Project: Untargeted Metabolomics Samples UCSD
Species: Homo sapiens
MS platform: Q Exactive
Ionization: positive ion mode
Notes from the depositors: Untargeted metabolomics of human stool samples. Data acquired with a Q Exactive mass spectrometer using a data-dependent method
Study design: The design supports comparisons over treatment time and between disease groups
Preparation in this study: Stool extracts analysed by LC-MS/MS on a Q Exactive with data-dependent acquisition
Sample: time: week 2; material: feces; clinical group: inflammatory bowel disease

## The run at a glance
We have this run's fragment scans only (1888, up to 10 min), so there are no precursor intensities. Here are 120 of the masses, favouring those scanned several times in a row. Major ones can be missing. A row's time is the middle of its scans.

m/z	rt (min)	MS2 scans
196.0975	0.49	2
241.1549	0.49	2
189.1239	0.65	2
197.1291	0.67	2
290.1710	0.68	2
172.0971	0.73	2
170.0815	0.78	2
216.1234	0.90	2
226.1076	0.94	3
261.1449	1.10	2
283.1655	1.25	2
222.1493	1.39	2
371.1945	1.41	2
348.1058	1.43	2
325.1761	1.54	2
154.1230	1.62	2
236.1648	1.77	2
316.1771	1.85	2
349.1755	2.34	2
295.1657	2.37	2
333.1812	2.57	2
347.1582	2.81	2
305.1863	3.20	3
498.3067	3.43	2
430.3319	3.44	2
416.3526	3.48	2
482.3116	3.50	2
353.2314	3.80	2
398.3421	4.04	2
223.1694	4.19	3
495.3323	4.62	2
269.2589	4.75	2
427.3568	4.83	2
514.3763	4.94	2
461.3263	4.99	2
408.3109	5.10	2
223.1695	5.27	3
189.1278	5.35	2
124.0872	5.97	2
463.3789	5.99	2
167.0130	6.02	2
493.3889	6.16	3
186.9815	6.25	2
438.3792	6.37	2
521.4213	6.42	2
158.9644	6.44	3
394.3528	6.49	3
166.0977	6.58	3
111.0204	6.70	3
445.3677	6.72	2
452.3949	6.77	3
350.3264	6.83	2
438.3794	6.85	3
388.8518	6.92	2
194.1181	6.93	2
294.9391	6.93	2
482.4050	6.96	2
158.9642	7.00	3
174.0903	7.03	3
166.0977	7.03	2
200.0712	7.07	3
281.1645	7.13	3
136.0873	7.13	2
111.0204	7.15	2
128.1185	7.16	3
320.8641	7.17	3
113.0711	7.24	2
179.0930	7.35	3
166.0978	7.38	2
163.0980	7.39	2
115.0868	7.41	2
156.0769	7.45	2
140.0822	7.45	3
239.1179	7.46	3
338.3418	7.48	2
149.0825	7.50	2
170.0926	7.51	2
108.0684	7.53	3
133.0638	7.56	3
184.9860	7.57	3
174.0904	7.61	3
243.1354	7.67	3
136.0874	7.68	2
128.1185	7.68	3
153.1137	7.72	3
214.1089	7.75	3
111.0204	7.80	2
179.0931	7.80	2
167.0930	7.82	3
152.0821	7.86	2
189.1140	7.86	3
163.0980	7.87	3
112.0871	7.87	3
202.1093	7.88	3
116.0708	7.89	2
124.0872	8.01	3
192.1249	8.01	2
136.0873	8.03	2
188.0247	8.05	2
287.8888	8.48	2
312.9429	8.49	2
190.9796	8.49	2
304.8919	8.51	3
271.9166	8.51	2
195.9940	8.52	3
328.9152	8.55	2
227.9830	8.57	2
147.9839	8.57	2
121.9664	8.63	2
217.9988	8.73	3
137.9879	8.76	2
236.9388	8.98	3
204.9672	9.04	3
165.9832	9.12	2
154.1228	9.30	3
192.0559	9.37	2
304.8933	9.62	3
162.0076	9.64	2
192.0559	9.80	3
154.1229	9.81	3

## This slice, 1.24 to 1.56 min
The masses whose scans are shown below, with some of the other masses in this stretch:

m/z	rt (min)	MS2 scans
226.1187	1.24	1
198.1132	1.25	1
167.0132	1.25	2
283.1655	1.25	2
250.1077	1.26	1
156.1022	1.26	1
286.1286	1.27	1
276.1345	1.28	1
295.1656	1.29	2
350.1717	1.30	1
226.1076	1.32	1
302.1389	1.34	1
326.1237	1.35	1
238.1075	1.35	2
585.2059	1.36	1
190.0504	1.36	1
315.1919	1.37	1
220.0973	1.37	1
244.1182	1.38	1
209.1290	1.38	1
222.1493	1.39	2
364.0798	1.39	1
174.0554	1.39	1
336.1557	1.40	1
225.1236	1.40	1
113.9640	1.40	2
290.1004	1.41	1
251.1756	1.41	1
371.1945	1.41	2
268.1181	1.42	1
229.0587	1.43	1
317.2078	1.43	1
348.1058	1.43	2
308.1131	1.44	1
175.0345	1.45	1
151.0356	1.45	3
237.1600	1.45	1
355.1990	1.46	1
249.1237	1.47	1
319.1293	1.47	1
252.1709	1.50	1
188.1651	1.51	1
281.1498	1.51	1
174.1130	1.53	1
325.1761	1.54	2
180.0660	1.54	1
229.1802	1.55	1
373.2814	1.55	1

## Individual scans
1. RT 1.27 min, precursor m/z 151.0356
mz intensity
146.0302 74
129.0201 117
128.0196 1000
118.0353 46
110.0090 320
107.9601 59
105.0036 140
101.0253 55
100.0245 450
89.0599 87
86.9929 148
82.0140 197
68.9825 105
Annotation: Likely magnesium adduct ion: MgC5H7N2O2+. Estimated probability 0.79.

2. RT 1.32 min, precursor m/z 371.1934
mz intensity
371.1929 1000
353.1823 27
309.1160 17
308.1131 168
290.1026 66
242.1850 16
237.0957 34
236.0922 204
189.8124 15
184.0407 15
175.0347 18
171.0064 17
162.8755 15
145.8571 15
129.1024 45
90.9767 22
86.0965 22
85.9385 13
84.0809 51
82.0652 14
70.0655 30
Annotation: Likely formula C16H26N4O6 ([M+H]+, ion C16H27N4O6+). Estimated probability 0.75. Class: Carboxylic acids and derivatives. A better scan would help confirm this.
Fragment ions: 371.1929 C16H27N4O6+ (precursor); 353.1823 C16H25N4O5+; 236.0922 C12H14NO4+; 175.0347 C5H7N2O5+; 129.1024 C6H13N2O+; 86.0965 C5H12N+; 84.0809 C5H10N+; 82.0652 C5H8N+; 70.0655 C4H8N+

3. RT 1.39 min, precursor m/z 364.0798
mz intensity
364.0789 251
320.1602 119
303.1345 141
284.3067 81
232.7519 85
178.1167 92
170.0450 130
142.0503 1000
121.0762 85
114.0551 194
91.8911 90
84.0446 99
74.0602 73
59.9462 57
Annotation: Tentative composition C15H19KNO7+. Another ion of the same compound would help confirm this. Estimated probability 0.84.
Fragment ions: 364.0789 C15H19KNO7+ (precursor); 170.0450 C7H8NO4+; 142.0503 C6H8NO3+; 114.0551 C5H8NO2+; 84.0446 C4H6NO+; 74.0602 C3H8NO+

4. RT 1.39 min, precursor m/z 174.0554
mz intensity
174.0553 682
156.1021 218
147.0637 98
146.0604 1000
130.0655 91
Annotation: Likely formula C10H7NO2 ([M+H]+, ion C10H8NO2+). Estimated probability 0.96.
Structure candidates for C10H7NO2 [M+H]+, most likely first: 2-quinolinecarboxylic acid, O=C(O)c1ccc2ccccc2n1, p=42%; none of these, p=58%
Fragment ions: 174.0553 C10H8NO2+ (precursor); 146.0604 C9H8NO+; 130.0655 C9H8N+

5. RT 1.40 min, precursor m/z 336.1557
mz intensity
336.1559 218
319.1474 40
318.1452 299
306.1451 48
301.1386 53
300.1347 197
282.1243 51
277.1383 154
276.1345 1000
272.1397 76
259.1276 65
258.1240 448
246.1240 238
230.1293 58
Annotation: Likely formula C16H21N3O5 ([M+H]+, ion C16H22N3O5+). Estimated probability 0.95.
Fragment ions: 336.1559 C16H22N3O5+ (precursor); 318.1452 C16H20N3O4+; 306.1451 C15H20N3O4+; 300.1347 C16H18N3O3+; 282.1243 C16H16N3O2+; 276.1345 C14H18N3O3+; 272.1397 C15H18N3O2+; 258.1240 C14H16N3O2+; 246.1240 C13H16N3O2+; 230.1293 C13H16N3O+

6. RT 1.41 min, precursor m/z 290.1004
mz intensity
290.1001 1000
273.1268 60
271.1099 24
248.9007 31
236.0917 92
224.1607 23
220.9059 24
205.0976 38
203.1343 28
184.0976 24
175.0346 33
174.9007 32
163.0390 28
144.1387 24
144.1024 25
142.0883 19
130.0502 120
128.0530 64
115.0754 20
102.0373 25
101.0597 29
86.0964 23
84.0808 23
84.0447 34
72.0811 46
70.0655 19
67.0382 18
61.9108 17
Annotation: Tentative composition C13H17NNaO5+. Estimated probability 0.57.
Fragment ions: 290.1001 C13H17NNaO5+ (precursor); 236.0917 C12H14NO4+; 184.0976 C9H14NO3+; 163.0390 C9H7O3+; 144.1024 C7H14NO2+; 130.0502 C5H8NO3+; 115.0754 C6H11O2+; 101.0597 C5H9O2+; 86.0964 C5H12N+; 84.0808 C5H10N+; 84.0447 C4H6NO+; 72.0811 C4H10N+; 70.0655 C4H8N+

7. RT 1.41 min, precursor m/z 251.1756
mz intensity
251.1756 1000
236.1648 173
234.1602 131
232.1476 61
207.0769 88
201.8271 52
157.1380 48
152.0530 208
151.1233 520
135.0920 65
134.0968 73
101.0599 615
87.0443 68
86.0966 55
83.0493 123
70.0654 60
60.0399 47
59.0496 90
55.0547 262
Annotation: Ion formula C14H23N2O2+; adduct and structure open. Estimated probability 0.99.
Fragment ions: 251.1756 C14H23N2O2+ (precursor); 151.1233 C9H15N2+; 135.0920 C8H11N2+; 134.0968 C9H12N+; 101.0599 C5H9O2+; 87.0443 C4H7O2+; 86.0966 C5H12N+; 83.0493 C5H7O+; 70.0654 C4H8N+; 59.0496 C3H7O+; 55.0547 C4H7+

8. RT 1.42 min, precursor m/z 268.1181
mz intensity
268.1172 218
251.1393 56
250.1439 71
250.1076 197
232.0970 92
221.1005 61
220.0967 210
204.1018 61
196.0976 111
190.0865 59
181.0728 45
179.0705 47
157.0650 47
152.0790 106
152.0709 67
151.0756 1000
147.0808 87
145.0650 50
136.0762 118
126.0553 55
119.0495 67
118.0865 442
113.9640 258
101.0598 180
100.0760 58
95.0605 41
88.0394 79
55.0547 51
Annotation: Likely formula C13H17NO5 ([M+H]+, ion C13H18NO5+). Estimated probability 0.73.
Fragment ions: 268.1172 C13H18NO5+ (precursor); 250.1076 C13H16NO4+; 232.0970 C13H14NO3+; 220.0967 C12H14NO3+; 204.1018 C12H14NO2+; 196.0976 C10H14NO3+; 190.0865 C11H12NO2+; 179.0705 C10H11O3+; 157.0650 C11H9O+; 152.0709 C8H10NO2+; 151.0756 C9H11O2+; 147.0808 C10H11O+; 145.0650 C10H9O+; 136.0762 C8H10NO+; 126.0553 C6H8NO2+; 119.0495 C8H7O+; 118.0865 C5H12NO2+; 101.0598 C5H9O2+; 100.0760 C5H10NO+; 88.0394 C3H6NO2+; 55.0547 C4H7+

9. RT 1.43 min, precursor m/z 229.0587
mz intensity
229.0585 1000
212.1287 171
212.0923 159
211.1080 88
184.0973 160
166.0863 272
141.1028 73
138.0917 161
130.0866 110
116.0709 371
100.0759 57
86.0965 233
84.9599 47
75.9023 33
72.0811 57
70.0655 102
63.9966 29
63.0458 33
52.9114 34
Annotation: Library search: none. Formula: undetermined. Fragments with one fitting formula: 116.0709 C5H10NO2+, 72.0811 C4H10N+, 70.0655 C4H8N+. Commonly read as 70.0655 (proline immonium), though other structures fit.

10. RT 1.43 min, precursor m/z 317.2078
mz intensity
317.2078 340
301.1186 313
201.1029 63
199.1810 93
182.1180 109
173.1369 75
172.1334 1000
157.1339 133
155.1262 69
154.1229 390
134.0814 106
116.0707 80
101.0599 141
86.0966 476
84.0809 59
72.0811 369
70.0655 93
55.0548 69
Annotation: Likely formula C15H28N2O5 ([M+H]+, ion C15H29N2O5+). Estimated probability 0.95. Class: Carboxylic acids and derivatives.
Structure candidates for C15H28N2O5 [M+H]+, most likely first: CCC(O)CC(=O)NC(C(=O)NC(C(=O)O)C(C)C)C(C)C (in silico), p=12%; none of these, p=88%
Fragment ions: 317.2078 C15H29N2O5+ (precursor); 201.1029 C12H13N2O+; 199.1810 C11H23N2O+; 182.1180 C10H16NO2+; 172.1334 C9H18NO2+; 157.1339 C8H17N2O+; 154.1229 C9H16NO+; 134.0814 C5H12NO3+; 116.0707 C5H10NO2+; 101.0599 C5H9O2+; 86.0966 C5H12N+; 84.0809 C5H10N+; 72.0811 C4H10N+; 70.0655 C4H8N+; 55.0548 C4H7+

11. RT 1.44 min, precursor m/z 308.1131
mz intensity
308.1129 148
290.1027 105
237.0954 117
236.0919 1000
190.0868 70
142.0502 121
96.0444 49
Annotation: Ion formula C15H18NO6+; adduct and structure open. Estimated probability 0.99.
Fragment ions: 308.1129 C15H18NO6+ (precursor); 290.1027 C15H16NO5+; 236.0919 C12H14NO4+; 190.0868 C11H12NO2+; 142.0502 C6H8NO3+; 96.0444 C5H6NO+

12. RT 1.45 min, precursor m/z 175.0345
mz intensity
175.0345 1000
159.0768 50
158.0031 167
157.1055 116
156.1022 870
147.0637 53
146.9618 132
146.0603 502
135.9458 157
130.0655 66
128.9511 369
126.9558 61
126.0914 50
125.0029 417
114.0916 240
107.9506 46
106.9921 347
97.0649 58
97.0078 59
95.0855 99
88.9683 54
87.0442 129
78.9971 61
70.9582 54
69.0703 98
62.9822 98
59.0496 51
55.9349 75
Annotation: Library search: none. Formula: undetermined.

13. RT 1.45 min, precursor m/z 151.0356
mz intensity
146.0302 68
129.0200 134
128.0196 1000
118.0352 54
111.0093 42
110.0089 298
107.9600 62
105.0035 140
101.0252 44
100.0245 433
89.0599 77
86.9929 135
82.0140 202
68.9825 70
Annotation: Likely magnesium adduct ion: MgC5H7N2O2+. Estimated probability 0.79.

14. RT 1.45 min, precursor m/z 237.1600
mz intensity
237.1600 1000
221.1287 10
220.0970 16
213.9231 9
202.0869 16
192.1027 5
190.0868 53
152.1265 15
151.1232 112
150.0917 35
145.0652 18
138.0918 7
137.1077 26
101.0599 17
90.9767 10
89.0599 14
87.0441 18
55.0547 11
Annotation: Ion formula C13H21N2O2+; adduct and structure open. A better scan would help confirm this. Estimated probability 0.94.
Fragment ions: 237.1600 C13H21N2O2+ (precursor); 221.1287 C12H17N2O2+; 192.1027 C11H14NO2+; 151.1232 C9H15N2+; 150.0917 C9H12NO+; 145.0652 C10H9O+; 138.0918 C8H12NO+; 137.1077 C8H13N2+; 101.0599 C5H9O2+; 87.0441 C4H7O2+; 55.0547 C4H7+

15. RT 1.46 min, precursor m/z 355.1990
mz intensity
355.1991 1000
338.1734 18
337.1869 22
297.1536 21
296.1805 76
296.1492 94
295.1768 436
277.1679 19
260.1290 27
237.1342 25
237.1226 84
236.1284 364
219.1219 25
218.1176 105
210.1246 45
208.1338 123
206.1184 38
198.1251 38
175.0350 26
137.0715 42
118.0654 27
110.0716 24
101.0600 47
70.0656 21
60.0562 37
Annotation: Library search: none. Candidate ion formulas, none certain: C16H27N4O5+, score 0.56. Top candidate: [M+H]+ of C16H26N4O5. Under C16H27N4O5+: fragments: 337.1869 C16H25N4O4+, 296.1492 C15H22NO5+, 295.1768 C14H23N4O3+, 260.1290 C15H18NO3+, 236.1284 C13H18NO3+, 218.1176 C13H16NO2+, 210.1246 C10H16N3O2+, 208.1338 C12H18NO2+, 206.1184 C12H16NO2+, 175.0350 C5H7N2O5+, 137.0715 C7H9N2O+, 118.0654 C8H8N+, 110.0716 C5H8N3+, 101.0600 C5H9O2+, 70.0656 C4H8N+.

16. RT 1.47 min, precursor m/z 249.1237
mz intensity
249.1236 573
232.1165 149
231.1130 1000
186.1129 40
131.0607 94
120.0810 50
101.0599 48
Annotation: Tentative composition C13H17N2O3+. Estimated probability 0.81.
Fragment ions: 249.1236 C13H17N2O3+ (precursor); 231.1130 C13H15N2O2+; 131.0607 C8H7N2+; 120.0810 C8H10N+; 101.0599 C5H9O2+

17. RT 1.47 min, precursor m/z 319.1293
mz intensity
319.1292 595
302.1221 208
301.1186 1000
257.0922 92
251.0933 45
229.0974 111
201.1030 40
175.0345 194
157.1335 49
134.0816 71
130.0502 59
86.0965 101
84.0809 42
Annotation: Tentative composition C16H19N2O5+. Estimated probability 0.81.
Structure candidates for C16H18N2O5 [M+H]+, most likely first: OCc1cc2c([nH]c3ccccc32)c(C(O)C(O)C(O)CO)n1, p=6%; 1-(1H-perimidin-2-yl)pentane-1,2,3,4,5-pentol, OCC(O)C(O)C(O)C(O)C1=Nc2cccc3cccc(c23)N1, p=5%; none of these, p=89%
Fragment ions: 319.1292 C16H19N2O5+ (precursor); 301.1186 C16H17N2O4+; 257.0922 C14H13N2O3+; 229.0974 C13H13N2O2+; 201.1030 C12H13N2O+; 175.0345 C5H7N2O5+; 134.0816 C5H12NO3+; 130.0502 C5H8NO3+; 86.0965 C5H12N+; 84.0809 C5H10N+

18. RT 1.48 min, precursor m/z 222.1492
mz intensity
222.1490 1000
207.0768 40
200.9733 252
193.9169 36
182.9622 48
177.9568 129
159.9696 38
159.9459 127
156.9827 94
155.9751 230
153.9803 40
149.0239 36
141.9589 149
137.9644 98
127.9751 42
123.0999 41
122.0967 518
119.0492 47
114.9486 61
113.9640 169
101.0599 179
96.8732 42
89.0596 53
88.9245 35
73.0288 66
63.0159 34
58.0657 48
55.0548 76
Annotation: Ion formula C13H20NO2+; adduct and structure open.

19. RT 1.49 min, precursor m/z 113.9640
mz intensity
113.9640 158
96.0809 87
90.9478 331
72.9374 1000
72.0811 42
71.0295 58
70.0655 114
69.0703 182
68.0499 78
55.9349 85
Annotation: Likely iron adduct ion: FeC2H4NO+. Estimated probability 0.97.

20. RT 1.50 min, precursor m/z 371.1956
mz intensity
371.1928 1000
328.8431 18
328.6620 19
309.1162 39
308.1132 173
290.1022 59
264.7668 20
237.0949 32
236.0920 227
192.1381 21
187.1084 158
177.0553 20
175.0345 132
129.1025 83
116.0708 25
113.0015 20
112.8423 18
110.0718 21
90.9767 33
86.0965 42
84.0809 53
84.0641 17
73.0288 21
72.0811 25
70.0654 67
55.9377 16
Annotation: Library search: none. Formula: undetermined. Fragments with one fitting formula: 129.1025 C6H13N2O+, 116.0708 C5H10NO2+, 110.0718 C5H8N3+, 86.0965 C5H12N+, 84.0809 C5H10N+, 73.0288 C3H5O2+, 72.0811 C4H10N+, 70.0654 C4H8N+. Commonly read as 86.0965 (leucine or isoleucine immonium), 84.0809 (lysine or pipecolate immonium), 70.0654 (proline immonium), though other structures fit.

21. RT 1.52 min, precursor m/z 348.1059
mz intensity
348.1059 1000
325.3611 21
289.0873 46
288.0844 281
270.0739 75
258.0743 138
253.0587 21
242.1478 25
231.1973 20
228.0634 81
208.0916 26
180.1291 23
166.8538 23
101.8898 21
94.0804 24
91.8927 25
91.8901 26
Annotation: Tentative composition C15H19NNaO7+. Another ion of the same compound would help confirm this. Estimated probability 0.72.
Fragment ions: 348.1059 C15H19NNaO7+ (precursor); 288.0844 C13H15NNaO5+; 270.0739 C13H13NNaO4+; 258.0743 C12H13NNaO4+; 228.0634 C11H11NNaO3+

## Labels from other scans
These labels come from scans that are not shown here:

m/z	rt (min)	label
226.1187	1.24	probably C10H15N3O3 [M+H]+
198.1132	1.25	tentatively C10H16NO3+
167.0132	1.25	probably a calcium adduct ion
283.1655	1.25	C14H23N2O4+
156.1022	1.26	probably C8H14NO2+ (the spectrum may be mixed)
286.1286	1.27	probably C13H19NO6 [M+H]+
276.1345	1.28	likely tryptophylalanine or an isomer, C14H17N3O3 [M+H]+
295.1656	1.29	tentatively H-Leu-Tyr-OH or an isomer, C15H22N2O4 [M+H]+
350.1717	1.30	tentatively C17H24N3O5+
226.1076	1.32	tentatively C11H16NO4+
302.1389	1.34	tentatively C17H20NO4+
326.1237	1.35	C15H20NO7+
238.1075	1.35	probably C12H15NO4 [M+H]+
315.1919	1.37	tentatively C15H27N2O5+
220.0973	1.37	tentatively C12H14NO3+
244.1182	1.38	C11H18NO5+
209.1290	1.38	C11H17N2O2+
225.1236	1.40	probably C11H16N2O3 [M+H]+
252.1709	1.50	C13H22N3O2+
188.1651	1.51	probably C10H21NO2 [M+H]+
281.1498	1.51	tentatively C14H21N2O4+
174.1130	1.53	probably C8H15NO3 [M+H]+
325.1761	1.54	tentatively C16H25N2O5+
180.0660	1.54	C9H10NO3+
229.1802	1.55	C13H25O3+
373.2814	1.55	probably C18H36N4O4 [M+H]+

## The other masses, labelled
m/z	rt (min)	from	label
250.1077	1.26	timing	probably [M+H-2H2O]+ of the molecule that gives 286.1286 (C13H19NO6)
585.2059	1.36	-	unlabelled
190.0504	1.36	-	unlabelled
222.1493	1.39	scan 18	probably C13H20NO2+
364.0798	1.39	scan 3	tentatively C15H19KNO7+
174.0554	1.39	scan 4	probably C10H7NO2 [M+H]+
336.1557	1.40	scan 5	probably C16H21N3O5 [M+H]+
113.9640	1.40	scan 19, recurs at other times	probably an iron adduct ion (perhaps background, or a peak's tail)
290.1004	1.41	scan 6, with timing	probably [M+Na]+ of the molecule that gives 268.1181 (C13H17NO5)
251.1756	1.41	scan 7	C14H23N2O2+
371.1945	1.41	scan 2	probably C16H26N4O6 [M+H]+
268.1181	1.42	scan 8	probably C13H17NO5 [M+H]+
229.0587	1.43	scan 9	unlabelled
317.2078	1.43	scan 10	probably C15H28N2O5 [M+H]+
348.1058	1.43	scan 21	tentatively C15H19NNaO7+
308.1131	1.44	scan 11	C15H18NO6+
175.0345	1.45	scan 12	unlabelled
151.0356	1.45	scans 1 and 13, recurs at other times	probably a magnesium adduct ion (perhaps background, or a peak's tail)
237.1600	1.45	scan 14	probably C13H21N2O2+
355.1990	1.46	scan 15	unlabelled
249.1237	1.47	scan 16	tentatively C13H17N2O3+
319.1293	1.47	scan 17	tentatively C16H19N2O5+

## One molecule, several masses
- At 1.27 min, 2 masses probably come from one molecule, C13H19NO6: 286.1286 [M+H]+ and 250.1077 [M+H-2H2O]+.
- At 1.42 min, 2 masses probably come from one molecule, C13H17NO5: 268.1181 [M+H]+ and 290.1004 [M+Na]+.